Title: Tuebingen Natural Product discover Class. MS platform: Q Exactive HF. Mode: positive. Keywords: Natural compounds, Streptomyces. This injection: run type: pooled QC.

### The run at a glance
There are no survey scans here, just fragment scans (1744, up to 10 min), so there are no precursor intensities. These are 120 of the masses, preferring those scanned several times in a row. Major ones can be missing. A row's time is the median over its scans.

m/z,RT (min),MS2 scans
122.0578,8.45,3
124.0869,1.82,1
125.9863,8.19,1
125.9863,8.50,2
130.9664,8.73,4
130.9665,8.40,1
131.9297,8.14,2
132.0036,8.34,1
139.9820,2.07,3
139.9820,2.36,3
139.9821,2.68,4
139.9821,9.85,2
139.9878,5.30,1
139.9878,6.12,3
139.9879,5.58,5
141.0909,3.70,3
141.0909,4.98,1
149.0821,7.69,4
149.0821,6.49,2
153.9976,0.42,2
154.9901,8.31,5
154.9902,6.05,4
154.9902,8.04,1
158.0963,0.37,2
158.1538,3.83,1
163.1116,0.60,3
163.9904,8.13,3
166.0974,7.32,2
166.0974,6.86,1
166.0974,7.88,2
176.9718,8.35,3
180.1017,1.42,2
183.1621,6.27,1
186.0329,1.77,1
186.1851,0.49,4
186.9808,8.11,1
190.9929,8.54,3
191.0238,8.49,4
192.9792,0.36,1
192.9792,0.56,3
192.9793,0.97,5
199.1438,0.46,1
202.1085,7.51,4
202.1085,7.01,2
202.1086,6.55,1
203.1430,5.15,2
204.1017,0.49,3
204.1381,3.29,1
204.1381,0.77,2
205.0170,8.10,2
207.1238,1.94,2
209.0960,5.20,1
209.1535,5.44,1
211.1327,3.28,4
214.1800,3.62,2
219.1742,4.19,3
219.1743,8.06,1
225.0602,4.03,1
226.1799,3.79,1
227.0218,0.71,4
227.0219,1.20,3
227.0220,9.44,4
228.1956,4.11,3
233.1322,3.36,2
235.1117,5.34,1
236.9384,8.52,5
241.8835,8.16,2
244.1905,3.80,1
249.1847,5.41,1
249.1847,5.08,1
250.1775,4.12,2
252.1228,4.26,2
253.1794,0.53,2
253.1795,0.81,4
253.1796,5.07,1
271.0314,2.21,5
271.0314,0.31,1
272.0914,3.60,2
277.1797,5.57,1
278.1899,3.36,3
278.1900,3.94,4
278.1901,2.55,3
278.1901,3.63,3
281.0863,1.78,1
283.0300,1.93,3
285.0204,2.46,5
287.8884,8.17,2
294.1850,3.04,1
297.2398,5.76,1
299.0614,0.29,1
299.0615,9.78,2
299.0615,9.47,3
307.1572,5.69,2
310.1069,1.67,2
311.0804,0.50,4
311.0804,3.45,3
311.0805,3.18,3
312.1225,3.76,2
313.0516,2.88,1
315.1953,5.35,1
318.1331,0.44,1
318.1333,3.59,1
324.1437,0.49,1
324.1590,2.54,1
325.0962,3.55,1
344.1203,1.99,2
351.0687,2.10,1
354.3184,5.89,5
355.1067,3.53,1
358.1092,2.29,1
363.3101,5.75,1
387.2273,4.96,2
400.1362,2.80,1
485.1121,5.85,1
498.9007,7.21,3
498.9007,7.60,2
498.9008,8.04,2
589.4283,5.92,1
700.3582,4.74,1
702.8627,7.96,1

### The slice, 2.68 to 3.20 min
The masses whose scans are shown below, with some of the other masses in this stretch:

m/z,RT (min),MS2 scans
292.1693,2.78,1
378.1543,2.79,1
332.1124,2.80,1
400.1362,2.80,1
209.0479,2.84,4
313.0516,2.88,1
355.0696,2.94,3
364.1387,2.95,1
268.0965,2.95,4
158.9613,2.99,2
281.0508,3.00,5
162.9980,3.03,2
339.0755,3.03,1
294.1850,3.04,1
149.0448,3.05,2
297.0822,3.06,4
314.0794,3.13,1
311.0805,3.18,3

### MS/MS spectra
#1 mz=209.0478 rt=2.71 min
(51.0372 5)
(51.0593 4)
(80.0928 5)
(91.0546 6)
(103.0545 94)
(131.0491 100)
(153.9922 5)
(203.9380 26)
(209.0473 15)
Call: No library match. Candidate ion formulas, none certain: C10H10ClN2O+, score 0.41. Small ions: 103.0545 C8H7+, 91.0546 C7H7+.

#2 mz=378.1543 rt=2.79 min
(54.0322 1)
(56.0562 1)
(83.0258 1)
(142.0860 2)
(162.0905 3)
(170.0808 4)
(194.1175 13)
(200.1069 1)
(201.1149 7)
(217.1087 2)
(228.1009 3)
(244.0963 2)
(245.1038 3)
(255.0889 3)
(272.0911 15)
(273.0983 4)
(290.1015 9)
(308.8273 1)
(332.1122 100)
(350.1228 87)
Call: Ion formula probably C19H24NO7+.

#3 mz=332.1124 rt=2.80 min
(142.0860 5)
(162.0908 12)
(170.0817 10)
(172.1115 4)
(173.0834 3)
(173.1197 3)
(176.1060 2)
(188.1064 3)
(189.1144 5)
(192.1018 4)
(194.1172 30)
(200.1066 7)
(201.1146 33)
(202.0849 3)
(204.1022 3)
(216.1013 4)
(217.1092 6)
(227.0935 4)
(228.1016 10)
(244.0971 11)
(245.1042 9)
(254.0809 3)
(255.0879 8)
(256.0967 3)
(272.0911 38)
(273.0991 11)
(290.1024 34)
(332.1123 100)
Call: Ion formula probably C17H18NO6+. Estimated probability 0.78.
Peak formulas, by exact mass:
  332.1123 = precursor
  290.1024 = C15H16NO5+
  273.0991 = C15H15NO4+•
  272.0911 = C15H14NO4+
  256.0967 = C15H14NO3+
  254.0809 = C15H12NO3+
  245.1042 = C14H15NO3+•
  244.0971 = C14H14NO3+
  228.1016 = C14H14NO2+
  217.1092 = C13H15NO2+•
  216.1013 = C13H14NO2+
  204.1022 = C12H14NO2+
  201.1146 = C13H15NO+•
  200.1066 = C13H14NO+
  192.1018 = C11H14NO2+
  189.1144 = C12H15NO+•
  188.1064 = C12H14NO+
  172.1115 = C12H14N+
  170.0817 = C8H12NO3+
  162.0908 = C10H12NO+
  142.0860 = C7H12NO2+

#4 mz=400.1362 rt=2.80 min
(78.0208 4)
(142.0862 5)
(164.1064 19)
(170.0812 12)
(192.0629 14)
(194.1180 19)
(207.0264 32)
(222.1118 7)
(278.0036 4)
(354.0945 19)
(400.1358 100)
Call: Ion formula probably C19H23NNaO7+. This ion alone may not settle the call. Estimated probability 0.74.
Peak formulas, by exact mass:
  400.1358 = precursor
  354.0945 = C17H17NNaO6+
  222.1118 = C12H16NO3+
  207.0264 = C8H8NaO5+
  194.1180 = C11H16NO2+
  192.0629 = C8H11NNaO3+
  170.0812 = C8H12NO3+
  164.1064 = C10H14NO+
  142.0862 = C7H12NO2+

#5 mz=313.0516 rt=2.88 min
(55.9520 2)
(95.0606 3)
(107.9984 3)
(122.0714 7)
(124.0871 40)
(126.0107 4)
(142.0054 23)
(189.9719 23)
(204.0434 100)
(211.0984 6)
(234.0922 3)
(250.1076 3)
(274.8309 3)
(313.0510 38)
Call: Ion formula C12H14ClN4O2S+; adduct and structure open.

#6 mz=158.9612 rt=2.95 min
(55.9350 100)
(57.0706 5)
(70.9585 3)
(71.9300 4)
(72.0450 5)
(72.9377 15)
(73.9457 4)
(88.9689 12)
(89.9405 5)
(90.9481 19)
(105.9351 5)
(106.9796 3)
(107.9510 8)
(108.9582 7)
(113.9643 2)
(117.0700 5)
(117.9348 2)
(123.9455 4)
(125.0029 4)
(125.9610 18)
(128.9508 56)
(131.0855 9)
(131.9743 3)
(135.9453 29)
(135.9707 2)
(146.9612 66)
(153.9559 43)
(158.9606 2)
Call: Likely inorganic or metal-containing ion. Estimated probability 0.80.

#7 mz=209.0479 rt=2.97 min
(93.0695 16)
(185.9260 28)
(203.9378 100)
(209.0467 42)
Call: Likely inorganic or metal-containing ion. Estimated probability 0.80.

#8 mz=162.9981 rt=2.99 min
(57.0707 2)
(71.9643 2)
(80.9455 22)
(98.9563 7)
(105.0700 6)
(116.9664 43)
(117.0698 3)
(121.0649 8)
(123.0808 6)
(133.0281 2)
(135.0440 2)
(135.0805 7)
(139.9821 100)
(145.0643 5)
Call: Likely inorganic or metal-containing ion. Estimated probability 0.80.

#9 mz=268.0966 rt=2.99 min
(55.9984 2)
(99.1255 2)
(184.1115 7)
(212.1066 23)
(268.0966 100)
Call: Ion formula C16H14NO3+; adduct and structure open. Estimated probability 0.92.
Peak formulas, by exact mass:
  268.0966 = precursor
  212.1066 = C14H14NO+
  184.1115 = C13H14N+

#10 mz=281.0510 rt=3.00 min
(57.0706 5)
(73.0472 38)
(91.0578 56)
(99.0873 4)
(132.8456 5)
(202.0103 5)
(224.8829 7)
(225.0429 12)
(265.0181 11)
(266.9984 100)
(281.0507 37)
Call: Likely siloxane background ion. Estimated probability 0.95.

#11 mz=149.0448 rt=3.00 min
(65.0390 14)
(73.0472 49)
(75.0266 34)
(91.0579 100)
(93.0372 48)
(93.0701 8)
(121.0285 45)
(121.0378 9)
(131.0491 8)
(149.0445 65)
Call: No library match. Formula: undetermined.

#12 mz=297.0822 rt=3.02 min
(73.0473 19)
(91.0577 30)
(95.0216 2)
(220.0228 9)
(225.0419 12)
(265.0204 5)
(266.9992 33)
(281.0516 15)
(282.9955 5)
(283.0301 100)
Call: Reads as iron adduct ion (FeC10H25O4S+). Estimated probability 0.68.

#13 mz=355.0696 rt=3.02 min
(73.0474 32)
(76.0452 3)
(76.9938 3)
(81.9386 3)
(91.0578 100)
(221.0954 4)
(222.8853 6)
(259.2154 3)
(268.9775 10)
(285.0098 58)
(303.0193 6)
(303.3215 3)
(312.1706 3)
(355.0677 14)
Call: Likely siloxane background ion. Estimated probability 0.95.

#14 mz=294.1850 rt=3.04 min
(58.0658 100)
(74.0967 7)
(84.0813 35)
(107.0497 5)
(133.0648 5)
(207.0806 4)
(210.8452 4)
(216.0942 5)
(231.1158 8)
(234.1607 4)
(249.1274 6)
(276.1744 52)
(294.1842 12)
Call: Tentatively E-10-Hydroxyamitriptyline, CN(C)CCC=C1c2ccccc2CC(O)c2ccccc21 (C20H23NO, [M+H]+). Estimated probability 0.69. Class: Dibenzocycloheptenes.
Peak formulas, by exact mass:
  294.1842 = precursor
  276.1744 = C20H22N+
  249.1274 = C18H17O+
  207.0806 = C15H11O+
  133.0648 = C9H9O+
  107.0497 = C7H7O+
  84.0813 = C5H10N+
  74.0967 = C4H12N+
  58.0658 = C3H8N+
Candidates for C20H23NO [M+H]+, with the chance of each:
  E-10-Hydroxyamitriptyline, CN(C)CCC=C1c2ccccc2CC(O)c2ccccc21, p=69%
  CN(C)CCCC1(O)c2ccccc2C=Cc2ccccc21, p=7%
  something else, p=24%

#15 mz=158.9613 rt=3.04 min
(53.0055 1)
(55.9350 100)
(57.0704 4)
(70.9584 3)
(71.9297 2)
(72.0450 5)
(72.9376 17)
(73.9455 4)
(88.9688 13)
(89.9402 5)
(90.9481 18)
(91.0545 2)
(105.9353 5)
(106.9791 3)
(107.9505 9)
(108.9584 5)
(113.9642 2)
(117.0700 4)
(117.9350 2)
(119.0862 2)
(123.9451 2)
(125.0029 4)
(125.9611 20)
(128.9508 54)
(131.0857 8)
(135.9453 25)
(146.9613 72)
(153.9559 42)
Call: Likely inorganic or metal-containing ion. Estimated probability 0.80.

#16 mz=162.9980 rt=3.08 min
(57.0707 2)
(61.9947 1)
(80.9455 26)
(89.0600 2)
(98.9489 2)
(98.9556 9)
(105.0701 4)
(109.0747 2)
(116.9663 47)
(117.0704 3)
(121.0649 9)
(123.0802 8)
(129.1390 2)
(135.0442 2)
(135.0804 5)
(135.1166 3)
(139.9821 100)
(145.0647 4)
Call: Likely inorganic or metal-containing ion. Estimated probability 0.80.

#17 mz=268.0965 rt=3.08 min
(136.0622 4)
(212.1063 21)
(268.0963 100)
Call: Ion formula C16H14NO3+; adduct and structure open. This scan alone may not settle the call. Estimated probability 0.90.
Peak formulas, by exact mass:
  268.0963 = precursor
  212.1063 = C14H14NO+

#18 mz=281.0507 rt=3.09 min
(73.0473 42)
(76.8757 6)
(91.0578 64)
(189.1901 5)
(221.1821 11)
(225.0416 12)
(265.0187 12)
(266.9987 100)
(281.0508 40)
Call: Likely siloxane background ion. Estimated probability 0.95.

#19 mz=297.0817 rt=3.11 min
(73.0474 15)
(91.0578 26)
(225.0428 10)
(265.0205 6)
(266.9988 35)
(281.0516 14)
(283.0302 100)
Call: Reads as iron adduct ion (FeC10H25O4S+). Estimated probability 0.68.

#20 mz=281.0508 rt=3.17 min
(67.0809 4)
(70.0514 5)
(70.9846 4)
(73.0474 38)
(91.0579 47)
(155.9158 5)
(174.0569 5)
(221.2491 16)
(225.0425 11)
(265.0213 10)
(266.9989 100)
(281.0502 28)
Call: Likely siloxane background ion. Estimated probability 0.95.

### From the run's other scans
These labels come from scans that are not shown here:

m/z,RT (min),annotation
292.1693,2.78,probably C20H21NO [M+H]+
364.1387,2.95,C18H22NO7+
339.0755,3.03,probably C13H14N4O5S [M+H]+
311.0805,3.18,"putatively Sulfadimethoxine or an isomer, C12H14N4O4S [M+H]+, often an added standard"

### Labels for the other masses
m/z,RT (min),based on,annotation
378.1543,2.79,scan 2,tentatively C19H24NO7+
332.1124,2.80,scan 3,tentatively C17H18NO6+
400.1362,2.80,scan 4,tentatively C19H23NNaO7+
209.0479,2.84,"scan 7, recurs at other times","probably an inorganic or metal-containing ion (perhaps background, or a peak's tail)"
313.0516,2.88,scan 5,probably C12H14ClN4O2S+
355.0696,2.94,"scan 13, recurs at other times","probably a siloxane background ion (perhaps background, or a peak's tail)"
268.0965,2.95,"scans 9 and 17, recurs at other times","C16H14NO3+ (perhaps background, or a peak's tail)"
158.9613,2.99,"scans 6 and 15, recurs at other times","probably an inorganic or metal-containing ion (perhaps background, or a peak's tail)"
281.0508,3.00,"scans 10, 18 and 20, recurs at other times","probably a siloxane background ion (perhaps background, or a peak's tail)"
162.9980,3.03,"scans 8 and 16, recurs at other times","probably an inorganic or metal-containing ion (perhaps background, or a peak's tail)"
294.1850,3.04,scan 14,"tentatively E-10-Hydroxyamitriptyline, C20H23NO [M+H]+"
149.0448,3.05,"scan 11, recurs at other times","unknown (perhaps background, or a peak's tail)"
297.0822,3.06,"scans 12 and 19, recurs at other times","probably an iron adduct ion (perhaps background, or a peak's tail)"
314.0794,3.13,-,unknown